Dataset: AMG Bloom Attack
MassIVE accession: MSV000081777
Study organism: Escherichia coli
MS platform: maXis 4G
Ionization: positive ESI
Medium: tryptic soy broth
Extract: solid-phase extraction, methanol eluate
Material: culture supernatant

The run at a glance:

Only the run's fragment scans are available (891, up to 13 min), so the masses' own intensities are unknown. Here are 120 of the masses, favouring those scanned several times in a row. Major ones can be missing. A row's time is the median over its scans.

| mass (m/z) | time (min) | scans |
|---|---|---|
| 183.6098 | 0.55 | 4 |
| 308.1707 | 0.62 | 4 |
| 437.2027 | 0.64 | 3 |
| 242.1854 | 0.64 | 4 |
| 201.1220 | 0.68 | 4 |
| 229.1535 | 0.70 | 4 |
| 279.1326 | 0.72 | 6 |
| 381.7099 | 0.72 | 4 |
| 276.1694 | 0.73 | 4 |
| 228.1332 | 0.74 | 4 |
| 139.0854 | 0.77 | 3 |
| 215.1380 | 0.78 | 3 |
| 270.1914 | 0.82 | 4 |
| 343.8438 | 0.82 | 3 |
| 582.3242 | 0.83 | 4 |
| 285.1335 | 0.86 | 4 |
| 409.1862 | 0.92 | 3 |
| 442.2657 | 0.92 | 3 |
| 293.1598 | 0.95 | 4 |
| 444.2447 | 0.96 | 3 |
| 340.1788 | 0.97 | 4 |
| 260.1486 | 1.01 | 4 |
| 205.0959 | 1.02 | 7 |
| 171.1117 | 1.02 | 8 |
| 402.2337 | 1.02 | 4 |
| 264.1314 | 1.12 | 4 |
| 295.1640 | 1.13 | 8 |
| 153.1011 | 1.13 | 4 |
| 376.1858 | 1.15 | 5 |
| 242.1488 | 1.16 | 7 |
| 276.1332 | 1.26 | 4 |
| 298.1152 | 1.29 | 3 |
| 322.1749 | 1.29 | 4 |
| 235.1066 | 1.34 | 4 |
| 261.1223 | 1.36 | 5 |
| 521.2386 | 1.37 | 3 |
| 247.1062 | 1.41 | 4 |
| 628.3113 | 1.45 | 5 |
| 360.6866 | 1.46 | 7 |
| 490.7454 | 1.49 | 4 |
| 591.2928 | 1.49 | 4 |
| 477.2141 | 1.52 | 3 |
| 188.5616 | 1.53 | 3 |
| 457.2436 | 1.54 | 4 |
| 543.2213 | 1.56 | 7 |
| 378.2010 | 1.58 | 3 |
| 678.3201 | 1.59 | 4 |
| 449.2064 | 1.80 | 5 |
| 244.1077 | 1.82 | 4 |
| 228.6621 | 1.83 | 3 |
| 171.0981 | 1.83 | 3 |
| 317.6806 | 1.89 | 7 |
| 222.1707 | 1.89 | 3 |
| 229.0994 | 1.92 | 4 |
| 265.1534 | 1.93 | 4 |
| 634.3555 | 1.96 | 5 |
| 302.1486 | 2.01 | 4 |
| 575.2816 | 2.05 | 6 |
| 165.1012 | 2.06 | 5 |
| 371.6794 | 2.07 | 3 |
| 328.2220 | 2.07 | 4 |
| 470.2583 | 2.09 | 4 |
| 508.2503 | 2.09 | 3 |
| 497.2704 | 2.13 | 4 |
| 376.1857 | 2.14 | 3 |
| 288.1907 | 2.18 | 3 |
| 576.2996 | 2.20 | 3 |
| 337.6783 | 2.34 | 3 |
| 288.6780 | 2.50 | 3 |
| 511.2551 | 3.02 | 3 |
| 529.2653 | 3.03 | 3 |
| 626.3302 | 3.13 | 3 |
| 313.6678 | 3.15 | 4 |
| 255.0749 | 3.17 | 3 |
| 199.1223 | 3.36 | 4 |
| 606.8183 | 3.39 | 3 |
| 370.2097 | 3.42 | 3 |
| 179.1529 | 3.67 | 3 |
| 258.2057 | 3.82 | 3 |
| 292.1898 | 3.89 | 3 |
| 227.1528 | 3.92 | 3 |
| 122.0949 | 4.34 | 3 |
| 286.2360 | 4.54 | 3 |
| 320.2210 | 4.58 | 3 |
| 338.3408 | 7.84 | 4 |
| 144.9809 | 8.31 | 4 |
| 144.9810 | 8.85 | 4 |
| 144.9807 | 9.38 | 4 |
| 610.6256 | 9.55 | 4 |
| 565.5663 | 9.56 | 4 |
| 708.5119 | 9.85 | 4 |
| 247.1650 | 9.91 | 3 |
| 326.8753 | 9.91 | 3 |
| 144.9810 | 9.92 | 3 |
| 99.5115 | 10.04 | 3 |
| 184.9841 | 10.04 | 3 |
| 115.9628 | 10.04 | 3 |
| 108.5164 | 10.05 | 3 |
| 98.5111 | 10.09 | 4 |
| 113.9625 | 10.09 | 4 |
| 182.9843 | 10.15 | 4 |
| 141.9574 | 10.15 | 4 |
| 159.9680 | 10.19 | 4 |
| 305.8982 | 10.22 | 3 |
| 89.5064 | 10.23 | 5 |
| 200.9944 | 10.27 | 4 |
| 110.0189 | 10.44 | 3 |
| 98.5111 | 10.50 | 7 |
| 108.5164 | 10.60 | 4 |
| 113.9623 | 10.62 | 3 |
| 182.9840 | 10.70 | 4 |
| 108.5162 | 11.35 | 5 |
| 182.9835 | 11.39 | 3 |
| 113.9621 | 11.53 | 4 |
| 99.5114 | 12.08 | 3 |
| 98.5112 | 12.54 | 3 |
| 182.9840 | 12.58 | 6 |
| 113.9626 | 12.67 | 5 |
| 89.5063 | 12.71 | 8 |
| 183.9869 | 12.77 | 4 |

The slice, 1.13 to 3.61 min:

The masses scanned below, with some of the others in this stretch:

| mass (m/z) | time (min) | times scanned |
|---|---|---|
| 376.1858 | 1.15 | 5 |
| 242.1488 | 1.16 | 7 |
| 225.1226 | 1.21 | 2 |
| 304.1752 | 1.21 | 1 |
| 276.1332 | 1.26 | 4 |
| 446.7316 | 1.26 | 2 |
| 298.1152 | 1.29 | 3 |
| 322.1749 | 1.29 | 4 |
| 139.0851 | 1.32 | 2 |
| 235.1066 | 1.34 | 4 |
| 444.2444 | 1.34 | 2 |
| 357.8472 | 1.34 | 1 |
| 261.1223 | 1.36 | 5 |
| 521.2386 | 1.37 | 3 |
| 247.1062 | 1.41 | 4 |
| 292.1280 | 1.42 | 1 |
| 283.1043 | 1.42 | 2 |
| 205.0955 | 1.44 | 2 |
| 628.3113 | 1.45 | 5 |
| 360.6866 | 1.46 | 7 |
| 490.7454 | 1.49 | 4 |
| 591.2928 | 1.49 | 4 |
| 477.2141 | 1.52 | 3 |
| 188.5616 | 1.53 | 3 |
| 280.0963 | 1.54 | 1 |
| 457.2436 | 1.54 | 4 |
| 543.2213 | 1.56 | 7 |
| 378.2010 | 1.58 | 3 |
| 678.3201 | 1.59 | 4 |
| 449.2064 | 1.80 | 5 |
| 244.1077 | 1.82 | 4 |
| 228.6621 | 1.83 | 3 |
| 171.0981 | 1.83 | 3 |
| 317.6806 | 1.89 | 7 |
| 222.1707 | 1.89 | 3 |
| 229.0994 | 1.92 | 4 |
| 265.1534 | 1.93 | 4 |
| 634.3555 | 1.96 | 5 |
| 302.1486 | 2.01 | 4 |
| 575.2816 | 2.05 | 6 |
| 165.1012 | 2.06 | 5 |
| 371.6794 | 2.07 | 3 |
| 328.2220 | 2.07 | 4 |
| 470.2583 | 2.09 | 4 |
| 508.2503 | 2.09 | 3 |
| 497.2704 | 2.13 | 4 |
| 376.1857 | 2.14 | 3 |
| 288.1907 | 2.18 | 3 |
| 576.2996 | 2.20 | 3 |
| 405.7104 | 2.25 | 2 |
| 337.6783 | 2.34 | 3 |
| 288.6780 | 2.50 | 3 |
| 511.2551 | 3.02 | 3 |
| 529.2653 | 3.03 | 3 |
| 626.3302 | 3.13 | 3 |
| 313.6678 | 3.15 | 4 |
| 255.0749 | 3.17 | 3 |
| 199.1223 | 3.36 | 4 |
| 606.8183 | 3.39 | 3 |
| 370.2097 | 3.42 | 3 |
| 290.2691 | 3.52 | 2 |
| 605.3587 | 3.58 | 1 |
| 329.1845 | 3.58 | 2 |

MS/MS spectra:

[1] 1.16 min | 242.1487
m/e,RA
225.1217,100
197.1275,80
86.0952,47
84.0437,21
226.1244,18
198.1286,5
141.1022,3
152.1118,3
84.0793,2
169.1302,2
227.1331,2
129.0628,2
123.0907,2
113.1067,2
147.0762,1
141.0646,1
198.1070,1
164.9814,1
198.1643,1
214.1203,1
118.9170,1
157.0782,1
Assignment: [M+H]+ of C11H19N3O3; a weak lead is CC(C)CC1NC(=O)C(CCC(N)=O)NC1=O or something close to it. Confidence 0.62.

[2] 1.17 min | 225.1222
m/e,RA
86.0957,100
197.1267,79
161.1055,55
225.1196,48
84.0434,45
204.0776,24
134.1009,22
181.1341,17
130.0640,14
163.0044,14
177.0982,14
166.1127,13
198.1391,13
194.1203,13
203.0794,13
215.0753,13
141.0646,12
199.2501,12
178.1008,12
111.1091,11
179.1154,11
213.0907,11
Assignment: Elutes with scan 1, and together they fit one molecule, C11H19N3O3, as [M+H]+ there and [M+H-NH3]+ here. The ion is then C11H17N2O3+.

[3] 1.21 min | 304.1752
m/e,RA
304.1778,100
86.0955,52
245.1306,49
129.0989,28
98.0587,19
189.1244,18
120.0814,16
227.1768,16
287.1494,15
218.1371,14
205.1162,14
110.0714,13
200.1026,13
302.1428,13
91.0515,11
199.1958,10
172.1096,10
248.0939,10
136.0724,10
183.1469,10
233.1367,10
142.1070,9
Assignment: Fragments with one fitting formula: 86.0955 C5H12N+. Often a marker: 86.0955 (leucine or isoleucine immonium); isomers are possible. No formula scored well. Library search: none.

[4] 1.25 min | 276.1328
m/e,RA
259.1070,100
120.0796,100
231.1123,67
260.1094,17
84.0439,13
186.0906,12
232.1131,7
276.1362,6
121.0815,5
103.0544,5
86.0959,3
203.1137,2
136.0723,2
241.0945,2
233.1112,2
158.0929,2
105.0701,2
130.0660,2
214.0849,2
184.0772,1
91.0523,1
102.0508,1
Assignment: Assigned ions: 259.1070 C14H15N2O3+, 231.1123 C13H15N2O2+, 120.0796 C8H10N+. Likely Cyclo(S-Phe-S-Gln), NC(=O)CCC1NC(=O)C(Cc2ccccc2)NC1=O or a close isomer (C14H17N3O3, [M+H]+). Confidence 0.74.

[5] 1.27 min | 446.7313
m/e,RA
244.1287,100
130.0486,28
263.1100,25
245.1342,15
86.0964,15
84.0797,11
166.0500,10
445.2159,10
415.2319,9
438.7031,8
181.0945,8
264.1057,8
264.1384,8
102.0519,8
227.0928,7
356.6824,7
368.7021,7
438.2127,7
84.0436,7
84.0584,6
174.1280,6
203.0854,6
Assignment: Fragments with one fitting formula: 86.0964 C5H12N+, 84.0797 C5H10N+. No formula scored well. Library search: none.

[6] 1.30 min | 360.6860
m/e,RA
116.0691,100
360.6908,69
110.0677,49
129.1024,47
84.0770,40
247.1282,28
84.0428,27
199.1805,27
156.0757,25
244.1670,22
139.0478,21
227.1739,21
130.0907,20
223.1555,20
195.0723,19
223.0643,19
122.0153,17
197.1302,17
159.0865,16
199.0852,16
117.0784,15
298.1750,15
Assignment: Fragments with one fitting formula: 129.1024 C6H13N2O+, 116.0691 C5H10NO2+. No formula scored well. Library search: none.

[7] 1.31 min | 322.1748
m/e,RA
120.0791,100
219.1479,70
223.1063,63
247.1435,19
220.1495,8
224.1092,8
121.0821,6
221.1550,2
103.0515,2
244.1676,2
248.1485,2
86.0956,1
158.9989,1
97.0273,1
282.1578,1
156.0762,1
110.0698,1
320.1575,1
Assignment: Fragment formulas: 223.1063 C11H15N2O3+, 219.1479 C13H19N2O+, 120.0791 C8H10N+. Likely Val-Phe-Gly, CC(C)C(N)C(=O)NC(Cc1ccccc1)C(=O)NCC(=O)O or a close isomer (C16H23N3O4, [M+H]+). Confidence 0.79.

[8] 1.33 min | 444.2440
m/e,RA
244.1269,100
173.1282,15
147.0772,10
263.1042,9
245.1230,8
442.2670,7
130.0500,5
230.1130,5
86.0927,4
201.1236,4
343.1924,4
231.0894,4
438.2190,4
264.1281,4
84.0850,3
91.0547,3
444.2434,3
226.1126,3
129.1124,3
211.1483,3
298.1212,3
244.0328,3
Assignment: Ion C19H34N5O7+, likely [M+H]+ of C19H33N5O7; structure open. A better scan would help confirm this. Confidence 0.93.
Chance of each structure for C19H33N5O7 [M+H]+:
- CCC(C)C(NC(=O)C(N)CO)C(=O)N1CCCC1C(=O)NC(CCC(N)=O)C(=O)O (in silico): 0.11
- CC(C)CC(NC(=O)C(N)CO)C(=O)N1CCCC1C(=O)NC(CCC(N)=O)C(=O)O (in silico): 0.06
- something else: 0.83

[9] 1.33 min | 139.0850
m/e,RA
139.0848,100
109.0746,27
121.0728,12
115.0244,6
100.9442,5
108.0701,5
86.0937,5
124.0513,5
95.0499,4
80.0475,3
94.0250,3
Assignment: Losses from the precursor: H2O to 121.0728, C2H7N to 94.0250. No formula scored well. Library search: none.

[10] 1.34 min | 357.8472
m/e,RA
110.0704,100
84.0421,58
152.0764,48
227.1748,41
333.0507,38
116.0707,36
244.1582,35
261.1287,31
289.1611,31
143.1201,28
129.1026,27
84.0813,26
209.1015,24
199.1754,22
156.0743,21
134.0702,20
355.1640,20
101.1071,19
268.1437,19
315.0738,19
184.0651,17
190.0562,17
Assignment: Fragments with one fitting formula: 129.1026 C6H13N2O+, 116.0707 C5H10NO2+, 101.1071 C5H13N2+, 84.0813 C5H10N+. Often a marker: 84.0813 (lysine or pipecolate immonium); isomers are possible. No formula scored well. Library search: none.

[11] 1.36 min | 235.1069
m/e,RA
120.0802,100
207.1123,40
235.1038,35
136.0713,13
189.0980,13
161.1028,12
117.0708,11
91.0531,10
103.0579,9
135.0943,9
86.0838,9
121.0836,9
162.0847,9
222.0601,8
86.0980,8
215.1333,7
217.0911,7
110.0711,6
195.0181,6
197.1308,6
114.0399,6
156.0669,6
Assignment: Losses from the precursor: CH2O2 to 189.0980. Ion formula C12H15N2O3+; adduct and structure open. A better scan would help confirm this. Confidence 0.96.
Chance of each structure for C12H14N2O3 [M+H]+:
- CYCLO(-PHE-SER), O=C1NC(Cc2ccccc2)C(=O)NC1CO: 0.18
- something else: 0.82

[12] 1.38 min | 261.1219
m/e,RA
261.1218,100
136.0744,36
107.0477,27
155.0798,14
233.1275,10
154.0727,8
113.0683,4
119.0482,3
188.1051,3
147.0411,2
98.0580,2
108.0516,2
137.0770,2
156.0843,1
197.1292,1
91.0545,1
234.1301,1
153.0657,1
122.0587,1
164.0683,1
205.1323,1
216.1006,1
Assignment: The precursor loses CO (carbon monoxide) to 233.1275. Marker ions: 136.0744 tyrosine immonium, 107.0477 hydroxybenzyl. Level 2: cyclo(tyrosyl-prolyl) | C14H16N2O3 | [M+H]+ | O=C1C(Cc2ccc(O)cc2)N=C(O)C2CCCN12

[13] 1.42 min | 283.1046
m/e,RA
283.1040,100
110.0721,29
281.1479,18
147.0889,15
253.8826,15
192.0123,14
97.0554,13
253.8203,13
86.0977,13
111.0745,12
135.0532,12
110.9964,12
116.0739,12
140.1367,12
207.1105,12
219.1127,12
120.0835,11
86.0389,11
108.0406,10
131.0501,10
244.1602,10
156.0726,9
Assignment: Appears at about the same time as scan 12, and together they fit one molecule, C14H16N2O3, as [M+H]+ there and [M+Na]+ here. That would make the ion C14H16N2NaO3+.

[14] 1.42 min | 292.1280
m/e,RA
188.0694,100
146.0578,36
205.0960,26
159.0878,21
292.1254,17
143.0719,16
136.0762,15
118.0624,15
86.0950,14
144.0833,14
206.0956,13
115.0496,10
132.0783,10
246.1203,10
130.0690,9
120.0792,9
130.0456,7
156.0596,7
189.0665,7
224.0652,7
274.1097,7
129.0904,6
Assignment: [M+H]+ of C14H17N3O4; a weak lead is NC(CO)C(=O)NC(Cc1c[nH]c2ccccc12)C(=O)O or something close to it. Confidence 0.70.

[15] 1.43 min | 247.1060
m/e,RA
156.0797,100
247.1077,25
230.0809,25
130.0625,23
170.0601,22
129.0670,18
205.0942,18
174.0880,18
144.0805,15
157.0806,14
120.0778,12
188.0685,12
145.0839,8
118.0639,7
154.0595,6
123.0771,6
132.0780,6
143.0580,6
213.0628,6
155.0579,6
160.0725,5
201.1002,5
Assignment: Losses from the precursor: C2H2O to 205.0942. Ion C13H15N2O3+, likely [M+H]+ of C13H14N2O3; structure open. A better scan would help confirm this. Confidence 0.85.
Chance of each structure for C13H14N2O3 [M+H]+:
- O=C(O)C1Cc2c([nH]c3ccccc23)C(CO)N1: 0.34
- 3-(3-acetylindol-3-yl)-2-aminopropanoic acid, CC(=O)C1(CC(N)C(=O)O)C=Nc2ccccc21: 0.07
- 2-amino-5-(1H-indol-3-yl)-4-oxopentanoic acid, NC(CC(=O)Cc1c[nH]c2ccccc12)C(=O)O: 0.06
- N-Acetyltryptophan, CC(=O)NC(Cc1c[nH]c2ccccc12)C(=O)O: 0.05
- something else: 0.48

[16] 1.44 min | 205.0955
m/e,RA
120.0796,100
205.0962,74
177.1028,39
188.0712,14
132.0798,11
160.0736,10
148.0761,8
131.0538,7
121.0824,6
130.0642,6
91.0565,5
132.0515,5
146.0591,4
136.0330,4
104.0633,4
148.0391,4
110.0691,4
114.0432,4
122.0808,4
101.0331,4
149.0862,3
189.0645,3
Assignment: Ion C11H13N2O2+, likely [M+H]+ of C11H12N2O2; structure open. A better scan would help confirm this. Confidence 0.91.
Chance of each structure for C11H12N2O2 [M+H]+:
- O=C1CNC(=O)C(Cc2ccccc2)N1: 0.38
- 5-benzyl-1,3-diazinane-4,6-dione, O=C1NCNC(=O)C1Cc1ccccc1: 0.03
- something else: 0.59

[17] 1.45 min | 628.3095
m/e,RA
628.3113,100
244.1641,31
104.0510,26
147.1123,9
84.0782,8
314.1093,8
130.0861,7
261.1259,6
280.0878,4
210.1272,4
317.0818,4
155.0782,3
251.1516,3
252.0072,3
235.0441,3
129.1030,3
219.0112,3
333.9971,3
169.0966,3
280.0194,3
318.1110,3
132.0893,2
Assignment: Ion C27H46N7O8S+, likely [M+H]+ of C27H45N7O8S; structure open. Confidence 0.87. Likely class: Polypeptides. A better scan would help confirm this.
Chance of each structure for C27H45N7O8S [M+H]+:
- CSCCC(NC(=O)C(C)NC(=O)C1CCC(=O)N1)C(=O)NC(C)C(=O)N1CCCC1C(=O)NC(CCCCN)C(=O)O (in silico): 0.16
- something else: 0.84

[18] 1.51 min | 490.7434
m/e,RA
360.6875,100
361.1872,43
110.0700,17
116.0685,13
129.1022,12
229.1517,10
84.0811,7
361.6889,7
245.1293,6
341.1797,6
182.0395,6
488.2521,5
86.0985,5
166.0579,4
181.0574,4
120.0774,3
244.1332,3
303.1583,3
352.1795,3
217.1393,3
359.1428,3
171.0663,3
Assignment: Fragments with one fitting formula: 129.1022 C6H13N2O+, 116.0685 C5H10NO2+, 84.0811 C5H10N+. No formula scored well. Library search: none.

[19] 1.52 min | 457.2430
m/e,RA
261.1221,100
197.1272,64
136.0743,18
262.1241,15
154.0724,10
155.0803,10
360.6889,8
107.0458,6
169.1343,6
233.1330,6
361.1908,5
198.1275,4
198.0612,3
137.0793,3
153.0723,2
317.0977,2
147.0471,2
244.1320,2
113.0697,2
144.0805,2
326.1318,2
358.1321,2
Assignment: [M+H]+ of C24H32N4O5; a weak lead is Mabetailiamide, CC(C)C1NC(=O)C2CCCN2C(=O)C(Cc2ccc(O)cc2)NC(=O)C2CCCN2C1=O or something close to it. Confidence 0.57.

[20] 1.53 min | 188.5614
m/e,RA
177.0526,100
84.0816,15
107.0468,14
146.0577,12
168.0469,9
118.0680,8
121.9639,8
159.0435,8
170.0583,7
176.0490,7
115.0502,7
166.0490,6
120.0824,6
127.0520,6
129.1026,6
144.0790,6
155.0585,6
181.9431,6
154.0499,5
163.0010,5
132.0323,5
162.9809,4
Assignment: No formula scored well. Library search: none.

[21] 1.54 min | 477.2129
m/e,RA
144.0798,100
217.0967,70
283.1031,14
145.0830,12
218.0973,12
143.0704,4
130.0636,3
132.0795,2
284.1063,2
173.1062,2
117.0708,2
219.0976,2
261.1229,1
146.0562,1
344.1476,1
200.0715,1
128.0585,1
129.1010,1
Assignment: Best ion formula, uncertain: C26H29N4O5+. Confidence 0.67.

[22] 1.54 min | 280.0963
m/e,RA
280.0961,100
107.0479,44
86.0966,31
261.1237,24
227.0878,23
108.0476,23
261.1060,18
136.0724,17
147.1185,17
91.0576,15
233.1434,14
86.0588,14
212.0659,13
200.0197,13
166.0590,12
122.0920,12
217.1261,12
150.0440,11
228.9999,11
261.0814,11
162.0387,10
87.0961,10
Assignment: Fragments with one fitting formula: 86.0966 C5H12N+, 86.0588 C4H8NO+. Often a marker: 86.0966 (leucine or isoleucine immonium); isomers are possible. No formula scored well. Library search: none.

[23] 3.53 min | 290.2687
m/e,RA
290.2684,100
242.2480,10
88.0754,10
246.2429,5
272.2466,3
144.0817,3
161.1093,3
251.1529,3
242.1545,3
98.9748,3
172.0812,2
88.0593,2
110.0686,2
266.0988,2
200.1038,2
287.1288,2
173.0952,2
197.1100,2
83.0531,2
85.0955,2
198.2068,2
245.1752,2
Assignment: Best ion formula, uncertain: C16H36NO3+.

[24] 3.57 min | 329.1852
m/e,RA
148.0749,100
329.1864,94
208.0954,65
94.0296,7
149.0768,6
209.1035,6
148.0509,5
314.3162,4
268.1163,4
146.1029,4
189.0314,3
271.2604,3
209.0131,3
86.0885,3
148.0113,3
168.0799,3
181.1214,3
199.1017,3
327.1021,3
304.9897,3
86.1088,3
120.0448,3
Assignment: Assigned product ions: 208.0954 C11H14NO3+, 148.0749 C9H10NO+. Best ion formula, uncertain: C19H25N2O3+. Confidence 0.67.

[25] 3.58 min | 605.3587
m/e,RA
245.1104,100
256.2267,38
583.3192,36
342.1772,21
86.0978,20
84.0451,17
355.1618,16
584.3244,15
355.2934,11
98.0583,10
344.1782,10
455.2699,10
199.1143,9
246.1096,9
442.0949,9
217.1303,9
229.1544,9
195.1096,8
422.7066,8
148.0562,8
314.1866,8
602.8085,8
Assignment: Fragments with one fitting formula: 84.0451 C4H6NO+. Often a marker: 84.0451 (glutamate or glutamine fragment); isomers are possible. No formula scored well. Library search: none.

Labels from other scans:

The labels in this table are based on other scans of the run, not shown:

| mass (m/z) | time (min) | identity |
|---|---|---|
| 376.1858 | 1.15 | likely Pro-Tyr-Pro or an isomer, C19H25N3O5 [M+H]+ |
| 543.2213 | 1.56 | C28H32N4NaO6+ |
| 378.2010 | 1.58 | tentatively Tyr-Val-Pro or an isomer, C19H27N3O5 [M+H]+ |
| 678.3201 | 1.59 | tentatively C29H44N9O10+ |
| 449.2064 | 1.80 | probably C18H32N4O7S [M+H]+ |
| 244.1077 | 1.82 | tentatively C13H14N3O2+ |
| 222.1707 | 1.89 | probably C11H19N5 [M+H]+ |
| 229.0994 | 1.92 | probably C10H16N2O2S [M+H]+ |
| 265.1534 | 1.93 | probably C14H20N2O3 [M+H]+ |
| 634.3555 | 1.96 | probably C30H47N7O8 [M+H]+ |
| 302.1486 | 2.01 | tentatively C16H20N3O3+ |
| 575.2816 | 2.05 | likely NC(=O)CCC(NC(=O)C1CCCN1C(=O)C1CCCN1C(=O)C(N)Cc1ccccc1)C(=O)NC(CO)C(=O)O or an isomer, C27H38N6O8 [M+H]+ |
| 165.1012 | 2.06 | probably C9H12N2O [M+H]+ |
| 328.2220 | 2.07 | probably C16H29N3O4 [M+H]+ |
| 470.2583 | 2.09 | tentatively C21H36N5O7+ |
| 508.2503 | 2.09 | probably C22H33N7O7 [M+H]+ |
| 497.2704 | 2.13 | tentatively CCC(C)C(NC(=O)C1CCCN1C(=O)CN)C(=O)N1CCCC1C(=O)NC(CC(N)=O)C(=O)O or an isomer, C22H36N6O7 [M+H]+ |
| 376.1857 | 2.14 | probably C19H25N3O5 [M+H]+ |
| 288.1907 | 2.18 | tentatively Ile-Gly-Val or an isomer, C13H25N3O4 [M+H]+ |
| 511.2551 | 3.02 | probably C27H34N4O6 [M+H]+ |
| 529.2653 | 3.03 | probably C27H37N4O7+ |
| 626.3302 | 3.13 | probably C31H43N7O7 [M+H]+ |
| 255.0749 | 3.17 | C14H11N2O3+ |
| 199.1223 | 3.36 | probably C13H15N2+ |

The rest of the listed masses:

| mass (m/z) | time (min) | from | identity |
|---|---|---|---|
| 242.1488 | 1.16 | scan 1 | tentatively CC(C)CC1NC(=O)C(CCC(N)=O)NC1=O or an isomer, C11H19N3O3 [M+H]+ |
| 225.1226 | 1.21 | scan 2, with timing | probably [M+H-NH3]+ of the molecule that gives 242.1488 (tentatively CC(C)CC1NC(=O)C(CCC(N)=O)NC1=O or an isomer) |
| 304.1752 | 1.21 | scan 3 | unknown |
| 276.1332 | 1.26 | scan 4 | likely Cyclo(S-Phe-S-Gln) or an isomer, C14H17N3O3 [M+H]+ |
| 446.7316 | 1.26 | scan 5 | unknown |
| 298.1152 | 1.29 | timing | probably [M+Na]+ of the molecule that gives 276.1332 (likely Cyclo(S-Phe-S-Gln) or an isomer) |
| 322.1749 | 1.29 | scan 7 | likely Val-Phe-Gly or an isomer, C16H23N3O4 [M+H]+ |
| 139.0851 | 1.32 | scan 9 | unknown |
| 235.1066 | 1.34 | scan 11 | probably C12H15N2O3+ |
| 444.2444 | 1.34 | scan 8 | probably C19H33N5O7 [M+H]+ |
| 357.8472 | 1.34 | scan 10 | unknown |
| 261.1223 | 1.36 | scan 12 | putatively cyclo(tyrosyl-prolyl), C14H16N2O3 [M+H]+ |
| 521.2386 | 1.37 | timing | probably [2M+H]+ of the molecule that gives 261.1223 (putatively cyclo(tyrosyl-prolyl)) |
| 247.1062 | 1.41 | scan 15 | probably C13H14N2O3 [M+H]+ |
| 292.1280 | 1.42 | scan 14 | tentatively NC(CO)C(=O)NC(Cc1c[nH]c2ccccc12)C(=O)O or an isomer, C14H17N3O4 [M+H]+ |
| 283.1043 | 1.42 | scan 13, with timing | probably [M+Na]+ of the molecule that gives 261.1223 (putatively cyclo(tyrosyl-prolyl)) |
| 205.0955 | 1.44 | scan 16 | probably C11H12N2O2 [M+H]+ |
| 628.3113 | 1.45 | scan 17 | probably C27H45N7O8S [M+H]+ |
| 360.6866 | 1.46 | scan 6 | unknown |
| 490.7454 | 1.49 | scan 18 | unknown |
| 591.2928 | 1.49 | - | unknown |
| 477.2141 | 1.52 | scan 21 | tentatively C26H29N4O5+ |
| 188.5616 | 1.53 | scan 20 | unknown |
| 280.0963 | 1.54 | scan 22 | unknown |
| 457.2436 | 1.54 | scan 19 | tentatively Mabetailiamide or an isomer, C24H32N4O5 [M+H]+ |
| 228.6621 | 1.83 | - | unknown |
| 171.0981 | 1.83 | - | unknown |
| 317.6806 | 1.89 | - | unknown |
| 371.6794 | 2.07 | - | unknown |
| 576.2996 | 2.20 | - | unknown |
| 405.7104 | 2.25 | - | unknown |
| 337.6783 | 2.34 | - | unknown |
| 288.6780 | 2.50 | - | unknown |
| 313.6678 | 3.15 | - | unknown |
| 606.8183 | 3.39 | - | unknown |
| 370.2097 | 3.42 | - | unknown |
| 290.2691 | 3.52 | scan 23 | tentatively C16H36NO3+ |
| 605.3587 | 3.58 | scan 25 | unknown |
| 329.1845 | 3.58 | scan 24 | tentatively C19H25N2O3+ |

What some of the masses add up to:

- At 1.16 min, 2 masses probably come from one molecule, tentatively CC(C)CC1NC(=O)C(CCC(N)=O)NC1=O or an isomer (C11H19N3O3): 242.1488 [M+H]+ and 225.1226 [M+H-NH3]+.
- At 1.26 min, 2 masses probably come from one molecule, likely Cyclo(S-Phe-S-Gln) or an isomer (C14H17N3O3): 276.1332 [M+H]+ and 298.1152 [M+Na]+.
- At 1.36 min, 3 masses probably come from one molecule, putatively cyclo(tyrosyl-prolyl) (C14H16N2O3): 261.1223 [M+H]+, 283.1043 [M+Na]+ and 521.2386 [2M+H]+.